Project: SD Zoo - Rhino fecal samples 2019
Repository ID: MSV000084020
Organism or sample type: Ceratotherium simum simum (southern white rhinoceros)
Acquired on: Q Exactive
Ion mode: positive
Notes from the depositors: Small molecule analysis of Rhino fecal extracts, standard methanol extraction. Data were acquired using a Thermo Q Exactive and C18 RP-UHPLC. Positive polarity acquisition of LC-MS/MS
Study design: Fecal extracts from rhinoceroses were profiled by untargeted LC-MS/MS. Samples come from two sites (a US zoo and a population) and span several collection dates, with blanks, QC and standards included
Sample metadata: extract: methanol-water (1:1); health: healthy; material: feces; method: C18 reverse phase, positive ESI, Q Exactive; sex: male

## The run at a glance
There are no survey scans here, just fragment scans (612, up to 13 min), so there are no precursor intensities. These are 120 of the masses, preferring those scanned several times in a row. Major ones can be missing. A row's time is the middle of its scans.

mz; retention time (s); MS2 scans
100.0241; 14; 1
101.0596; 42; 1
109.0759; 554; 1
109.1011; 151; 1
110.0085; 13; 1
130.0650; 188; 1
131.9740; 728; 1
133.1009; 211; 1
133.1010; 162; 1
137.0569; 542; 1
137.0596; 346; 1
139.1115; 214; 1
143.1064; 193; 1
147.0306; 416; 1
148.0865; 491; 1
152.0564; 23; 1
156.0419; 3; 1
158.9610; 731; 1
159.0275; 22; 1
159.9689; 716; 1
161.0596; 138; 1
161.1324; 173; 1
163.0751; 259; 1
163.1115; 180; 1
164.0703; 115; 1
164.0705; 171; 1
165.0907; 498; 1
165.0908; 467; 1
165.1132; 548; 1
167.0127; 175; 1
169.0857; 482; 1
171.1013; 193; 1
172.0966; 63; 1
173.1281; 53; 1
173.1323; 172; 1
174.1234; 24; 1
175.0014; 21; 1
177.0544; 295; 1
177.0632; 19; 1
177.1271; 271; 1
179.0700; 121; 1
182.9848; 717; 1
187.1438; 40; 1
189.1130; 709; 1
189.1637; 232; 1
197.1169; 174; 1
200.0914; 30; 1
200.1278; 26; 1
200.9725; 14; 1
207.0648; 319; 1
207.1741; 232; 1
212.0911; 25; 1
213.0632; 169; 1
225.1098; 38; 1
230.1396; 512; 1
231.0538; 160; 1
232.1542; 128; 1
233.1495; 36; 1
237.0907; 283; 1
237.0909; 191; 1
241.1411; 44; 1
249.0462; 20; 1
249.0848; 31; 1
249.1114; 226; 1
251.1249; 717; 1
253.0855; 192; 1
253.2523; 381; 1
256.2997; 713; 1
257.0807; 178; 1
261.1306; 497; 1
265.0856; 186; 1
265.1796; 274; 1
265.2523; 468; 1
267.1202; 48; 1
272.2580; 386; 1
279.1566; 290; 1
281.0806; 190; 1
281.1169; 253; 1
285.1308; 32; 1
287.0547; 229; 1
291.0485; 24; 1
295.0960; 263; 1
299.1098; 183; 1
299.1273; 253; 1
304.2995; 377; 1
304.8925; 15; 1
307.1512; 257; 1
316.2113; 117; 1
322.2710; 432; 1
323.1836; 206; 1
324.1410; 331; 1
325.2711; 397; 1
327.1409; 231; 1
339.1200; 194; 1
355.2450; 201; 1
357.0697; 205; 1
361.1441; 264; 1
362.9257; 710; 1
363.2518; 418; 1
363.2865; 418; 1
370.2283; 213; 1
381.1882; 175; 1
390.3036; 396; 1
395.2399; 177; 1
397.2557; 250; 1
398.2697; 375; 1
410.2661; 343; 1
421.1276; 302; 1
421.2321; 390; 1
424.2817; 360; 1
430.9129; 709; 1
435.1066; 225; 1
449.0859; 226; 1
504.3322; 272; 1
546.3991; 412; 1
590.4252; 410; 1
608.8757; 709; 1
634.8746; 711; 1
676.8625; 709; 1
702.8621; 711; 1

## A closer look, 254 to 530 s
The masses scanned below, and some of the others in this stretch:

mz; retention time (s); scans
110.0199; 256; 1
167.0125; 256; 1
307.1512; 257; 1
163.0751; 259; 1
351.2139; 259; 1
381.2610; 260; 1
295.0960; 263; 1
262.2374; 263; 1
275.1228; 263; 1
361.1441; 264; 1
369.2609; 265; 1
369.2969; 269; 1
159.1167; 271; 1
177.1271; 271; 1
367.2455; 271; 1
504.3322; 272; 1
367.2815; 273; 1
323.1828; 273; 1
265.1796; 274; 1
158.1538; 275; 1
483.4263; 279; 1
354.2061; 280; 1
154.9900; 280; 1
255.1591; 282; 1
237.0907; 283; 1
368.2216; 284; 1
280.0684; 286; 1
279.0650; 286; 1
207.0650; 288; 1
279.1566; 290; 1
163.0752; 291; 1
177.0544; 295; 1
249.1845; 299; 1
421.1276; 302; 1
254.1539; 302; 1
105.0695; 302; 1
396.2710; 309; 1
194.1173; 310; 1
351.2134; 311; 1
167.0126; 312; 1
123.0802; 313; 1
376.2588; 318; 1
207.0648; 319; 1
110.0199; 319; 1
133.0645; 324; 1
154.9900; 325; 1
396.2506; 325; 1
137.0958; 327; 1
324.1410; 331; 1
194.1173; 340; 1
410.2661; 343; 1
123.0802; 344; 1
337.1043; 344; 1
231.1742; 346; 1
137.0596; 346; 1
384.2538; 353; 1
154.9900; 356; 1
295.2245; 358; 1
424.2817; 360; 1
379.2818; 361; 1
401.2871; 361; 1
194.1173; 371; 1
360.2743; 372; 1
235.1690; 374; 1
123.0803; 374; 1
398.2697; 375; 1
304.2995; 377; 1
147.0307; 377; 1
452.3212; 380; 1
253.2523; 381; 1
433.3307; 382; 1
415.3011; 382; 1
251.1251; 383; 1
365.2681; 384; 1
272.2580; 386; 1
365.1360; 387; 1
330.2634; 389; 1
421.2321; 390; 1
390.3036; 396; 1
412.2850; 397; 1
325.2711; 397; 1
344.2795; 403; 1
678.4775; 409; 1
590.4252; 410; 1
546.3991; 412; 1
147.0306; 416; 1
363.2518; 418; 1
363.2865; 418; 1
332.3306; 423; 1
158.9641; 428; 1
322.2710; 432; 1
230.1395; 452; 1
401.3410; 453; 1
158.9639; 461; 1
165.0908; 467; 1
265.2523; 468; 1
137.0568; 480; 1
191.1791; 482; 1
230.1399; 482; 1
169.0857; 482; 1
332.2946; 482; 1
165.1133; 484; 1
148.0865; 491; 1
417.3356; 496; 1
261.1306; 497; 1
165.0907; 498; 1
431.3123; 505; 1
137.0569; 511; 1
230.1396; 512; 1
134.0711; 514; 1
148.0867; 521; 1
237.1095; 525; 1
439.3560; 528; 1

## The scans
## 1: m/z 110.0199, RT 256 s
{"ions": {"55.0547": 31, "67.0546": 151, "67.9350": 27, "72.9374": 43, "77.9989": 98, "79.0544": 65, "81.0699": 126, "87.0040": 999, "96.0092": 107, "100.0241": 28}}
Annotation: Unknown.

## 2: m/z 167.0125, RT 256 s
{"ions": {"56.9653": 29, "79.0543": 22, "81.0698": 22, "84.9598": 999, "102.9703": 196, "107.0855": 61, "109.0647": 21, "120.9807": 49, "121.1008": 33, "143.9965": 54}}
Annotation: Likely calcium adduct ion: CaC5H7N2O2+.

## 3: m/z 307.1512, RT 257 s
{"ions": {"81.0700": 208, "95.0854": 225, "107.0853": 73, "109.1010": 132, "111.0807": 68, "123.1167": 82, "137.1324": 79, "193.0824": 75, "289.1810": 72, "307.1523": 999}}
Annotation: Likely formula C15H24O5 ([M+Na]+, ion C15H24NaO5+).
Peaks: 81.0700 = C6H9+ | 95.0854 = C7H11+ | 107.0853 = C8H11+ | 109.1010 = C8H13+ | 111.0807 = C7H11O+ | 123.1167 = C9H15+ | 137.1324 = C10H17+ | 193.0824 = C9H14NaO3+ | 307.1523 = precursor
Ranked candidates for C15H24O5 [M+Na]+: Dihydroartemisinin, CC1CCC2C(C)C(O)OC3OC4(C)CCC1C32OO4, p=8% | CC1CCC2C(C)C(O)OC3OCC4(C)CC1C32OO4, p=3% | none of these, p=89%

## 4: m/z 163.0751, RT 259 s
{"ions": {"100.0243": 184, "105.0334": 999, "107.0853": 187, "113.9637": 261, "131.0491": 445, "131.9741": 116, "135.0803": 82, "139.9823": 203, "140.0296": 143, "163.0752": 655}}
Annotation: Likely formula C10H10O2 ([M+H]+, ion C10H11O2+). This scan alone may not settle the call.
Peaks: 105.0334 = C7H5O+ loss of C3H6O | 107.0853 = C8H11+ loss of C2O2 | 131.0491 = C9H7O+ loss of CH4O | 135.0803 = C9H11O+ loss of CO | 163.0752 = precursor
Ranked candidates for C10H10O2 [M+H]+: Allyl benzoate, C=CCOC(=O)c1ccccc1, p=8% | Benzoylacetone, CC(=O)CC(=O)c1ccccc1, p=4% | none of these, p=88%

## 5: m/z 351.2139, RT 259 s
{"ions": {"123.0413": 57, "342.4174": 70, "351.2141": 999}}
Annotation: Tentative composition C18H32NaO5+. This scan alone may not settle the call.

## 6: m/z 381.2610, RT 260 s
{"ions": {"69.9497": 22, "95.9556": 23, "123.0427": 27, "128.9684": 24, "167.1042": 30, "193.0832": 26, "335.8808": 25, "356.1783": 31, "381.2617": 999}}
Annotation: Tentative composition C20H38NaO5+. This scan alone may not settle the call.

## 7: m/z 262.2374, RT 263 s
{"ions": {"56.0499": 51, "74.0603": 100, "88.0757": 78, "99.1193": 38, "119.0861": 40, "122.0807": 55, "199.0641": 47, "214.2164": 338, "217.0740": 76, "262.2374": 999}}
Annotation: Tentatively N,N-bis(2-hydroxyethyl)decan-1-amine oxide, CCCCCCCCCC[N+]([O-])(CCO)CCO or a related isomer (C14H31NO3, [M+H]+).
Peaks: 56.0499 = C3H6N+ | 74.0603 = C3H8NO+ | 88.0757 = C4H10NO+ | 119.0861 = C9H11+ | 122.0807 = C4H12NO3+ | 214.2164 = C13H28NO+ loss of CH4O2 | 262.2374 = precursor

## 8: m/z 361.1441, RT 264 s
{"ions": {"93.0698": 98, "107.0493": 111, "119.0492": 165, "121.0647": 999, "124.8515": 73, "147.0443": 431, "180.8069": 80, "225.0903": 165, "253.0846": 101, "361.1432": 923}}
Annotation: Tentative formulas, best first: C23H21O4+ 0.13. Low-mass fragments fit 121.0647 C8H9O+, 107.0493 C7H7O+, 93.0698 C7H9+.

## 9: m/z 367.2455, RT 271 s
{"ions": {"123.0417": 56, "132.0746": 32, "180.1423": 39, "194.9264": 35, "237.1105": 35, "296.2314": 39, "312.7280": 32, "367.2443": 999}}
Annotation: Ion formula C19H36NaO5+; adduct and structure open. This scan alone may not settle the call.

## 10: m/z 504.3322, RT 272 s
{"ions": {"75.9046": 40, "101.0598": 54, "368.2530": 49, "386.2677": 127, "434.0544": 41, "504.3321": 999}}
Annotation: Tentative composition C29H46NO6+. This scan alone may not settle the call.
Peaks: 101.0598 = C5H9O2+ | 386.2677 = C24H36NO3+ | 504.3321 = precursor

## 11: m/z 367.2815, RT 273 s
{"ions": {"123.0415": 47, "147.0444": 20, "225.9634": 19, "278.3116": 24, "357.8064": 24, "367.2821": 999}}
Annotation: Tentative composition C20H40NaO4+.

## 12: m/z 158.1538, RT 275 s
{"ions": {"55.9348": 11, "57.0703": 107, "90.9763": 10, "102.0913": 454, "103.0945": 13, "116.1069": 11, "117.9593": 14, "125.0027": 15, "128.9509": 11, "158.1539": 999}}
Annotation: Likely formula C9H19NO ([M+H]+, ion C9H20NO+). This scan alone may not settle the call.
Peaks: 57.0703 = C4H9+ | 102.0913 = C5H12NO+ loss of C4H8 | 158.1539 = precursor
Ranked candidates for C9H19NO [M+H]+: 3-methyl-N-(2-methylpropyl)butanamide, CC(C)CNC(=O)CC(C)C, p=4% | N,N-dibutylformamide, CCCCN(C=O)CCCC, p=4% | N-(2-methylpropyl)pentanamide, CCCCC(=O)NCC(C)C, p=4% | none of these, p=88%

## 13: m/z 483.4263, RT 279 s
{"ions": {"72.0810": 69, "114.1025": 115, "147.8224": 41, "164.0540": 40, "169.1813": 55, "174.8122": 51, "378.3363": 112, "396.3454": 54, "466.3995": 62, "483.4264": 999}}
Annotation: Tentative composition C27H55N4O3+.
Peaks: 72.0810 = C4H10N+ | 114.1025 = C5H12N3+ | 378.3363 = C24H44NO2+ | 466.3995 = C27H52N3O3+ loss of NH3 | 483.4264 = precursor

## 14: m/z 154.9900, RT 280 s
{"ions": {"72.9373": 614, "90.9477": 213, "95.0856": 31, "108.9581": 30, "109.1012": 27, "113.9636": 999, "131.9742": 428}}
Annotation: Reads as inorganic or metal-containing ion.

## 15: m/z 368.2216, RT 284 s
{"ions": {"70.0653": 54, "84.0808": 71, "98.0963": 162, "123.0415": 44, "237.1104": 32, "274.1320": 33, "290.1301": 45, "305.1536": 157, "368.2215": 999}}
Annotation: Tentative composition C23H30NO3+.
Peaks: 70.0653 = C4H8N+ | 84.0808 = C5H10N+ | 98.0963 = C6H12N+ | 290.1301 = C20H18O2+• | 305.1536 = C21H21O2+ | 368.2215 = precursor

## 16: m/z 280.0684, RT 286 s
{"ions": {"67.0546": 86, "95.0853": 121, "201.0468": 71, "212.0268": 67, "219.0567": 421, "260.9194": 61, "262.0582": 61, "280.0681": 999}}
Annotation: Mass differences fit H2O to 262.0582. Low-mass fragments fit 67.0546 C5H7+.

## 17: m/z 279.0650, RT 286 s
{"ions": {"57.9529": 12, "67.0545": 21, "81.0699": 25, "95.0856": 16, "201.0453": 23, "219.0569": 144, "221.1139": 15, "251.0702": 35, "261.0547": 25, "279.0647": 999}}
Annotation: Mass differences fit H2O to 261.0547, CO to 251.0702. Low-mass fragments fit 95.0856 C7H11+, 81.0699 C6H9+, 67.0545 C5H7+.

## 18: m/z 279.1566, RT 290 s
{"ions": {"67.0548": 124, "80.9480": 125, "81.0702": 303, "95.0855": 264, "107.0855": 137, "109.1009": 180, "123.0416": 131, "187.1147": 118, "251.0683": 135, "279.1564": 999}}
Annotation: Ion formula C14H24NaO4+; adduct and structure open. Another ion of the same compound would help confirm this.
Peaks: 67.0548 = C5H7+ | 81.0702 = C6H9+ | 95.0855 = C7H11+ | 107.0855 = C8H11+ | 109.1009 = C8H13+ | 123.0416 = C5H8NaO2+ | 279.1564 = precursor

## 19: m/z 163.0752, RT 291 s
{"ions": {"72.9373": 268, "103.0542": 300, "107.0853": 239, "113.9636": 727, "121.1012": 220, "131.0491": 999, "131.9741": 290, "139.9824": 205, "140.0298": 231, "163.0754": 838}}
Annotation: Ion formula C10H11O2+; adduct and structure open.

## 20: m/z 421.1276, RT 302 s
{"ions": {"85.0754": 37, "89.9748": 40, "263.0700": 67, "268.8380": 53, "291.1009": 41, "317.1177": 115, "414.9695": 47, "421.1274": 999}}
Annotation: Likely Glabratephrin, CC(=O)OC1C(C)(C)OC(=O)C12COc1ccc3c(=O)cc(-c4ccccc4)oc3c12 (C24H20O7, [M+H]+). This scan alone may not settle the call.
Peaks: 263.0700 = C17H11O3+ | 291.1009 = C19H15O3+ | 317.1177 = C21H17O3+ | 421.1274 = precursor
Ranked candidates for C24H20O7 [M+H]+: Glabratephrin, CC(=O)OC1C(C)(C)OC(=O)C12COc1ccc3c(=O)cc(-c4ccccc4)oc3c12, p=73% | none of these, p=27%

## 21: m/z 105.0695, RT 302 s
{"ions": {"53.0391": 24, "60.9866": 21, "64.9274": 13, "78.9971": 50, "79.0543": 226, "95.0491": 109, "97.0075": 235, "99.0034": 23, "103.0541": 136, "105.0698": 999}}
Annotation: Ion formula C8H9+; adduct and structure open.

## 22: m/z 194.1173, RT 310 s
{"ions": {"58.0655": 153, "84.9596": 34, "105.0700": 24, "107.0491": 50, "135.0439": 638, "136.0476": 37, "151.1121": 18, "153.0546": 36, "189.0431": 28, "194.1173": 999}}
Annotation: Tentatively (4-carboxyphenyl)methyl-trimethylazanium, C[N+](C)(C)Cc1ccc(C(=O)O)cc1 (C11H16NO2, [M]+).
Peaks: 58.0655 = C3H8N+ | 107.0491 = C7H7O+ loss of C4H9NO | 135.0439 = C8H7O2+ loss of C3H9N | 194.1173 = precursor
Ranked candidates for C11H16NO2 [M]+: (4-carboxyphenyl)methyl-trimethylazanium, C[N+](C)(C)Cc1ccc(C(=O)O)cc1, p=56% | (3-carboxyphenyl)methyl-trimethylazanium, C[N+](C)(C)Cc1cccc(C(=O)O)c1, p=6% | none of these, p=38%

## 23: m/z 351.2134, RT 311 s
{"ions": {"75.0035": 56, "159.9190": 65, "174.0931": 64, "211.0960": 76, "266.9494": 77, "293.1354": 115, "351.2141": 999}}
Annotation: Tentative composition C18H32NaO5+. Another ion of the same compound would help confirm this.

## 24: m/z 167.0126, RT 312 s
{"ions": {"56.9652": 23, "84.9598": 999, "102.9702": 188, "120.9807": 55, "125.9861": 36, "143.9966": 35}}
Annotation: Reads as inorganic or metal-containing ion.

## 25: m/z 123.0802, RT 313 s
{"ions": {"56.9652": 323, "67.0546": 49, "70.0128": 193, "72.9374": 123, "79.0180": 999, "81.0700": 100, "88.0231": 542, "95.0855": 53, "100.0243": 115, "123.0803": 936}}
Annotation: Likely formula C8H10O ([M+H]+, ion C8H11O+).

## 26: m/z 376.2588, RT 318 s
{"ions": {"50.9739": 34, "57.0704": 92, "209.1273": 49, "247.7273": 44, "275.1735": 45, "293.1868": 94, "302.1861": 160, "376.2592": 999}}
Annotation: Likely CC(C)(C)C(=O)Nc1cc(NC(=O)C(C)(C)C)cc(NC(=O)C(C)(C)C)c1 (C21H33N3O3, [M+H]+).

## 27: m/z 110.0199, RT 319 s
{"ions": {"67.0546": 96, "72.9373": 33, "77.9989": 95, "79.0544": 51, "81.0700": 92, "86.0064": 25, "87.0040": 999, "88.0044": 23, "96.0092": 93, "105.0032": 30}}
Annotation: Unassigned.

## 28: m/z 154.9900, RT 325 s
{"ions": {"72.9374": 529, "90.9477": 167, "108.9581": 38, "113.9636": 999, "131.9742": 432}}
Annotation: Reads as inorganic or metal-containing ion.

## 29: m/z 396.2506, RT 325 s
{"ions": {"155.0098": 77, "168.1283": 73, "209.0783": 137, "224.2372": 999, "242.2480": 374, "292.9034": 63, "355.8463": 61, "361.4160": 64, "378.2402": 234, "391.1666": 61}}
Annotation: Likely formula C18H38NO6P ([M+H]+, ion C18H39NO6P+).
Peaks: 155.0098 = C3H8O5P+ | 224.2372 = C15H30N+ | 242.2480 = C15H32NO+ | 378.2402 = C18H37NO5P+ loss of H2O

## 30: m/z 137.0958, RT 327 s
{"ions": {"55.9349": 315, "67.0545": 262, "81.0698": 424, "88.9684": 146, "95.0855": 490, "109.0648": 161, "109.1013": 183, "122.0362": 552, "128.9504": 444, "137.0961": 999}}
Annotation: Ion formula C9H13O+; adduct and structure open.
Peaks: 67.0545 = C5H7+ loss of C4H6O | 81.0698 = C6H9+ loss of C3H4O | 95.0855 = C7H11+ loss of C2H2O | 109.0648 = C7H9O+ loss of C2H4 | 109.1013 = C8H13+ loss of CO | 137.0961 = precursor

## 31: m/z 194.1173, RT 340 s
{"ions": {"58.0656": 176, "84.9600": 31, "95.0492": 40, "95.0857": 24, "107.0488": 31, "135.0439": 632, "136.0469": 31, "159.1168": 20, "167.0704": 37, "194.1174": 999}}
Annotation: Tentatively (4-carboxyphenyl)methyl-trimethylazanium, C[N+](C)(C)Cc1ccc(C(=O)O)cc1 (C11H16NO2, [M]+).
Peaks: 58.0656 = C3H8N+ | 95.0492 = C6H7O+ loss of C5H9NO | 107.0488 = C7H7O+ loss of C4H9NO | 135.0439 = C8H7O2+ loss of C3H9N | 194.1174 = precursor
Ranked candidates for C11H16NO2 [M]+: (4-carboxyphenyl)methyl-trimethylazanium, C[N+](C)(C)Cc1ccc(C(=O)O)cc1, p=56% | (3-carboxyphenyl)methyl-trimethylazanium, C[N+](C)(C)Cc1cccc(C(=O)O)c1, p=6% | none of these, p=38%

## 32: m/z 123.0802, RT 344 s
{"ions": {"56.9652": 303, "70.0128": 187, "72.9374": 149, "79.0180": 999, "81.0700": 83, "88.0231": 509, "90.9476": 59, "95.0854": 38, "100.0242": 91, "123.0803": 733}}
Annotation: Likely formula C8H10O ([M+H]+, ion C8H11O+).

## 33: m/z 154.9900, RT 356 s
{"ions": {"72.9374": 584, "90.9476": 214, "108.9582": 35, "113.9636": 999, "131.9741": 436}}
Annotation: Reads as inorganic or metal-containing ion.

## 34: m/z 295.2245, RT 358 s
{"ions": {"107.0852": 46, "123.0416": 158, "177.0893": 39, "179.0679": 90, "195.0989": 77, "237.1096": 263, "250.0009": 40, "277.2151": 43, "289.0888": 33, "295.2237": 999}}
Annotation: Mass differences fit H2O to 277.2151. Low-mass fragments fit 107.0852 C8H11+.

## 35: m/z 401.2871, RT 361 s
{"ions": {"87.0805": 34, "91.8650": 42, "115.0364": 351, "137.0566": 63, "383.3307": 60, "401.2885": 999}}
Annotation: Likely formula C20H42O6 ([M+Na]+, ion C20H42NaO6+). This scan alone may not settle the call.
Peaks: 87.0805 = C5H11O+ | 115.0364 = C3H8NaO3+ | 401.2885 = precursor

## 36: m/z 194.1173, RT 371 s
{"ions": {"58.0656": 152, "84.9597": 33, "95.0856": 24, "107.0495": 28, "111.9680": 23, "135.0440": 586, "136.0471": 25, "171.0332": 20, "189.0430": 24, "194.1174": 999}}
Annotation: Tentatively (4-carboxyphenyl)methyl-trimethylazanium, C[N+](C)(C)Cc1ccc(C(=O)O)cc1 (C11H16NO2, [M]+).
Peaks: 58.0656 = C3H8N+ | 95.0856 = C7H11+ loss of C4H5NO2 | 107.0495 = C7H7O+ loss of C4H9NO | 135.0440 = C8H7O2+ loss of C3H9N | 194.1174 = precursor
Ranked candidates for C11H16NO2 [M]+: (4-carboxyphenyl)methyl-trimethylazanium, C[N+](C)(C)Cc1ccc(C(=O)O)cc1, p=56% | (3-carboxyphenyl)methyl-trimethylazanium, C[N+](C)(C)Cc1cccc(C(=O)O)c1, p=6% | none of these, p=38%

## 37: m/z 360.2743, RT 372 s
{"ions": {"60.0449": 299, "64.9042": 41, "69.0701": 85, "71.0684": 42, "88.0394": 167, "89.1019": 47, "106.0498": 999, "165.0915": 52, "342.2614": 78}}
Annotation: Likely formula C19H37NO5 ([M+H]+, ion C19H38NO5+). Likely class: Carboxylic acids and derivatives.
Peaks: 60.0449 = C2H6NO+ | 69.0701 = C5H9+ | 88.0394 = C3H6NO2+ | 106.0498 = C3H8NO3+ | 165.0915 = C10H13O2+
Ranked candidates for C19H37NO5 [M+H]+: O=C(CCCCCCCCCCCCCCCO)NC(CO)C(=O)O (in silico), p=10% | 3-hydroxyhexadecanoyl serine, CCCCCCCCCCCCCC(O)CC(=O)NC(CO)C(=O)O (in silico), p=4% | none of these, p=86%

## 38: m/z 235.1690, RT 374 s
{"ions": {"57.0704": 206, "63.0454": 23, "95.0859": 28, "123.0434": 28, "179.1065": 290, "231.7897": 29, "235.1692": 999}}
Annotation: Likely 3,5-Ditert-butyl-4-hydroxybenzaldehyde, CC(C)(C)c1cc(C=O)cc(C(C)(C)C)c1O (C15H22O2, [M+H]+).
Peaks: 57.0704 = C4H9+ (piece *C(C)(C)C) | 95.0859 = C7H11+ | 123.0434 = C7H7O2+ | 179.1065 = C11H15O2+ (piece *c1cc(C=O)cc(C(C)(C)C)c1O) | 235.1692 = precursor
Ranked candidates for C15H22O2 [M+H]+: 3,5-Ditert-butyl-4-hydroxybenzaldehyde, CC(C)(C)c1cc(C=O)cc(C(C)(C)C)c1O, p=88% | 3,5-Di-tert-butylsalicylaldehyde, CC(C)(C)c1cc(C=O)c(O)c(C(C)(C)C)c1, p=6% | none of these, p=6%

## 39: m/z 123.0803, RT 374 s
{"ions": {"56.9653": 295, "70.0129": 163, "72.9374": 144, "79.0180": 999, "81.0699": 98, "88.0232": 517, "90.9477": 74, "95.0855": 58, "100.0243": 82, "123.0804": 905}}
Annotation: Likely formula C8H10O ([M+H]+, ion C8H11O+).

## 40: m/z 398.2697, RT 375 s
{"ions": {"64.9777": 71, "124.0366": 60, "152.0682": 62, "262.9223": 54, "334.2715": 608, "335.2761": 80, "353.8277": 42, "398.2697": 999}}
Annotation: Likely formula C20H41NO3S ([M+Na]+, ion C20H41NNaO3S+). Another ion of the same compound would help confirm this.
Peaks: 124.0366 = C4H7NNaO2+ | 152.0682 = C6H11NNaO2+ | 334.2715 = C19H37NNaO2+ loss of CH4OS | 398.2697 = precursor

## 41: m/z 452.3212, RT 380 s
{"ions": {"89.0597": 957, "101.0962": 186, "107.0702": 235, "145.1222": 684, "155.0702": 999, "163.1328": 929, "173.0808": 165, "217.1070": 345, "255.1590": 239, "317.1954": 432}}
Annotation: Likely Bis[2-(2-butoxyethoxy)ethyl] hexandioate, CCCCOCCOCCOC(=O)CCCCC(=O)OCCOCCOCCCC (C22H42O8, [M+NH4]+).
Peaks: 89.0597 = C4H9O2+ | 101.0962 = C6H13O+ (piece *CCOCCCC) | 107.0702 = C4H11O3+ | 145.1222 = C8H17O2+ (piece *CCOCCOCCCC) | 155.0702 = C8H11O3+ | 163.1328 = C8H19O3+ (piece *OCCOCCOCCCC) | 173.0808 = C8H13O4+ | 217.1070 = C10H17O5+
Ranked candidates for C22H42O8 [M+NH4]+: Bis[2-(2-butoxyethoxy)ethyl] hexandioate, CCCCOCCOCCOC(=O)CCCCC(=O)OCCOCCOCCCC, p=71% | bis[2-(2-butoxyethoxy)ethyl] 2-propylpropanedioate, CCCCOCCOCCOC(=O)C(CCC)C(=O)OCCOCCOCCCC, p=3% | none of these, p=26%

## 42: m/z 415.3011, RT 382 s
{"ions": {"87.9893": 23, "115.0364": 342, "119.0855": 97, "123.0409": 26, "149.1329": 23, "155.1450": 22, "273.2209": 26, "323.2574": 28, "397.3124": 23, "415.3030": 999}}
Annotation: Low-mass fragments fit 149.1329 C11H17+, 119.0855 C9H11+.

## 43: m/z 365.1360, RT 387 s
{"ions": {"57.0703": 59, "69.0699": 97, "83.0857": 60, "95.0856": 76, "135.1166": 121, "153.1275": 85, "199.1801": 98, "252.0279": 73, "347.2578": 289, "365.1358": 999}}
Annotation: Tentative composition C20H22NaO5+. This scan alone may not settle the call.

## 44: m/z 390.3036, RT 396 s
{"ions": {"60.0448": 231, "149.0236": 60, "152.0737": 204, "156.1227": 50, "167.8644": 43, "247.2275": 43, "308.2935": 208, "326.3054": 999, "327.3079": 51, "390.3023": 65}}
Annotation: Likely formula C21H43NO3S ([M+H]+, ion C21H44NO3S+).
Peaks: 60.0448 = C2H6NO+ | 152.0737 = C5H14NO2S+ | 247.2275 = C14H31O3+ | 326.3054 = C20H40NO2+ loss of CH4OS | 390.3023 = precursor
Ranked candidates for C21H43NO3S [M+H]+: CCCCCCCCCCCCCCCC(=O)NC(CO)CCS(C)=O (in silico), p=20% | none of these, p=80%

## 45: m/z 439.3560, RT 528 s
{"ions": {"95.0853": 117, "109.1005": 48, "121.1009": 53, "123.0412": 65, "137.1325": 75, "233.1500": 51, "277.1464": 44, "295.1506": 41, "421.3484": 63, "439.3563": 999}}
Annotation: Ion formula C30H47O2+; adduct and structure open.
Peaks: 95.0853 = C7H11+ | 109.1005 = C8H13+ | 121.1009 = C9H13+ | 137.1325 = C10H17+ | 439.3563 = precursor
Ranked candidates for C30H46O2 [M+H]+: C=C1CC23CCC4C(C)(C(=O)OC5(C)CCC6(C(C)C)CC56)CCCC4(C)C2CCC1C3, p=13% | 24,25-epoxy-3-oxolanosta-7,9(11)-diene, CC(CCC1OC1(C)C)C1CCC2(C)C3=CCC4C(C)(C)C(=O)CCC4(C)C3=CCC12C, p=5% | none of these, p=82%

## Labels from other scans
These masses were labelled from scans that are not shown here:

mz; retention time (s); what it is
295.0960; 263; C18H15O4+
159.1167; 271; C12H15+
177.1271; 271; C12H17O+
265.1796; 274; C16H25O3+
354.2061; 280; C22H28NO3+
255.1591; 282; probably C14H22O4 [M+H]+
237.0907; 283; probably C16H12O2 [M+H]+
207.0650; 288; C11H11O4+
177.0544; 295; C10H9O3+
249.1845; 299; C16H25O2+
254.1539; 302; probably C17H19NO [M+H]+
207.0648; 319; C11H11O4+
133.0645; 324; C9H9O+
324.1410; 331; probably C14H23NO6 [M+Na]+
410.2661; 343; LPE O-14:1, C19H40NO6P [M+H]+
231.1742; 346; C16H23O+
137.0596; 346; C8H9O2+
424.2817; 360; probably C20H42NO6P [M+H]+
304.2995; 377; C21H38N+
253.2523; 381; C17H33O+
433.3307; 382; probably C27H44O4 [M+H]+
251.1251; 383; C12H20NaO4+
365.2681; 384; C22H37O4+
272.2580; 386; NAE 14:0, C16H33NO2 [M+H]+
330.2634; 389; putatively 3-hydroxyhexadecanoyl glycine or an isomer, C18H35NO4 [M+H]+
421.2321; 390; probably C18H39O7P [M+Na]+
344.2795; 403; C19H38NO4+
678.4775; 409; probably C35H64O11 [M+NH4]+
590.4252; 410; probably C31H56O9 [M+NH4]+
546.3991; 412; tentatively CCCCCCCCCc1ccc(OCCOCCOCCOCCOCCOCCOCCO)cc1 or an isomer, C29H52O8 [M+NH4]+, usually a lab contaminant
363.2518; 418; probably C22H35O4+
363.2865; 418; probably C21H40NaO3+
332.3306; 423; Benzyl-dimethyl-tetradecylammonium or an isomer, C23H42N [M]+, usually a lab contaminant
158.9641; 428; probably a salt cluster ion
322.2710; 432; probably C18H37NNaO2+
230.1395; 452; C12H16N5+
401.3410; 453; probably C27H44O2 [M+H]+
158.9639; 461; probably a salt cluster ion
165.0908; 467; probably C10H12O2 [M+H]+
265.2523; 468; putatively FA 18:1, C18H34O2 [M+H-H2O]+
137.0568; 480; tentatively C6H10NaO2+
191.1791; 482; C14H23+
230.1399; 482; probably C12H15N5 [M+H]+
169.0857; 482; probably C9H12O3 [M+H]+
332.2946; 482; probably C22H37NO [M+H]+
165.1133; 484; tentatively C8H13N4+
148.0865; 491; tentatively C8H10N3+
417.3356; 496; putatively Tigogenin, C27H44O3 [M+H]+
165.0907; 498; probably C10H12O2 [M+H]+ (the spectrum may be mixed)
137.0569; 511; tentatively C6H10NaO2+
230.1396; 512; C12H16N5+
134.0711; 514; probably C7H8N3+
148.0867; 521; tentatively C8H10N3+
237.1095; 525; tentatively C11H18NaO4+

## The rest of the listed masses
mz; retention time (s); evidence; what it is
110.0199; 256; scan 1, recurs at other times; unlabelled (perhaps background, or a peak's tail)
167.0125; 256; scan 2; probably a calcium adduct ion
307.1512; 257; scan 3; probably C15H24O5 [M+Na]+
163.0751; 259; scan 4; probably C10H10O2 [M+H]+
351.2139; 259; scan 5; tentatively C18H32NaO5+
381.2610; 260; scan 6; tentatively C20H38NaO5+
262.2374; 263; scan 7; tentatively N,N-bis(2-hydroxyethyl)decan-1-amine oxide or an isomer, C14H31NO3 [M+H]+, usually a lab contaminant
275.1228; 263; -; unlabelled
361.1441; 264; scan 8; unlabelled
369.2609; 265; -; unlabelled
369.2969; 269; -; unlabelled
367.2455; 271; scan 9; probably C19H36NaO5+
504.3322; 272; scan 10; tentatively C29H46NO6+
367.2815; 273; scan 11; tentatively C20H40NaO4+
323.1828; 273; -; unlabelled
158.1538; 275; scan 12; probably C9H19NO [M+H]+
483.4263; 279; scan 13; tentatively C27H55N4O3+
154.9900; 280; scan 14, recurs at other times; probably an inorganic or metal-containing ion (perhaps background, or a peak's tail)
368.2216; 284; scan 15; tentatively C23H30NO3+
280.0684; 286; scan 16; unlabelled
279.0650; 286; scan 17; unlabelled
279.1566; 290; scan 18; probably C14H24NaO4+
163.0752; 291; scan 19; probably C10H11O2+
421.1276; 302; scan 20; likely Glabratephrin, C24H20O7 [M+H]+
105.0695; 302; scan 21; probably C8H9+
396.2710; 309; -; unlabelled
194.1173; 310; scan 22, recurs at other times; tentatively (4-carboxyphenyl)methyl-trimethylazanium, C11H16NO2 [M]+, usually a lab contaminant (perhaps background, or a peak's tail)
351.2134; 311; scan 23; tentatively C18H32NaO5+
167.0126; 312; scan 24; probably an inorganic or metal-containing ion
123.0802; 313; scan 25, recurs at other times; probably C8H10O [M+H]+ (perhaps background, or a peak's tail)
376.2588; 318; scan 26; likely CC(C)(C)C(=O)Nc1cc(NC(=O)C(C)(C)C)cc(NC(=O)C(C)(C)C)c1, C21H33N3O3 [M+H]+, usually a lab contaminant
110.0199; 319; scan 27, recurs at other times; unlabelled (perhaps background, or a peak's tail)
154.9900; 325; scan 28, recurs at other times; probably an inorganic or metal-containing ion (perhaps background, or a peak's tail)
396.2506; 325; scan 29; probably C18H38NO6P [M+H]+
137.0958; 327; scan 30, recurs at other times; C9H13O+ (perhaps background, or a peak's tail)
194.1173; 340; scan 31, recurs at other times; tentatively (4-carboxyphenyl)methyl-trimethylazanium, C11H16NO2 [M]+, usually a lab contaminant (perhaps background, or a peak's tail)
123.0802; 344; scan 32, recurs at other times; probably C8H10O [M+H]+ (perhaps background, or a peak's tail)
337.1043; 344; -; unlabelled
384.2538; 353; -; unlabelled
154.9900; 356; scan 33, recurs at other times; probably an inorganic or metal-containing ion (perhaps background, or a peak's tail)
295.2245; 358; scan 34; unlabelled
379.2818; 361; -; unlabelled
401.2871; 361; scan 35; probably C20H42O6 [M+Na]+
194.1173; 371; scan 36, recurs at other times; tentatively (4-carboxyphenyl)methyl-trimethylazanium, C11H16NO2 [M]+, usually a lab contaminant (perhaps background, or a peak's tail)
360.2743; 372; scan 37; probably C19H37NO5 [M+H]+
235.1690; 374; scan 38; likely 3,5-Ditert-butyl-4-hydroxybenzaldehyde, C15H22O2 [M+H]+, usually a lab contaminant
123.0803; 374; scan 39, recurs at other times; probably C8H10O [M+H]+ (perhaps background, or a peak's tail)
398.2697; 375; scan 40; probably C20H41NO3S [M+Na]+
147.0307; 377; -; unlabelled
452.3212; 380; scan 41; likely Bis[2-(2-butoxyethoxy)ethyl] hexandioate, C22H42O8 [M+NH4]+, usually a lab contaminant
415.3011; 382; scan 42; unlabelled
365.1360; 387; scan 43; tentatively C20H22NaO5+
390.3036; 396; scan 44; probably C21H43NO3S [M+H]+
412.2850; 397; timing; probably [M+Na]+ of the molecule that gives 390.3036 (C21H43NO3S)
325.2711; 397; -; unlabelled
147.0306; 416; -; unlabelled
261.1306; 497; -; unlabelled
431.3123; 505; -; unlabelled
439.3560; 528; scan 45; C30H47O2+

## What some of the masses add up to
- At 396 s, 2 masses probably come from one molecule, C21H43NO3S: 390.3036 [M+H]+ and 412.2850 [M+Na]+.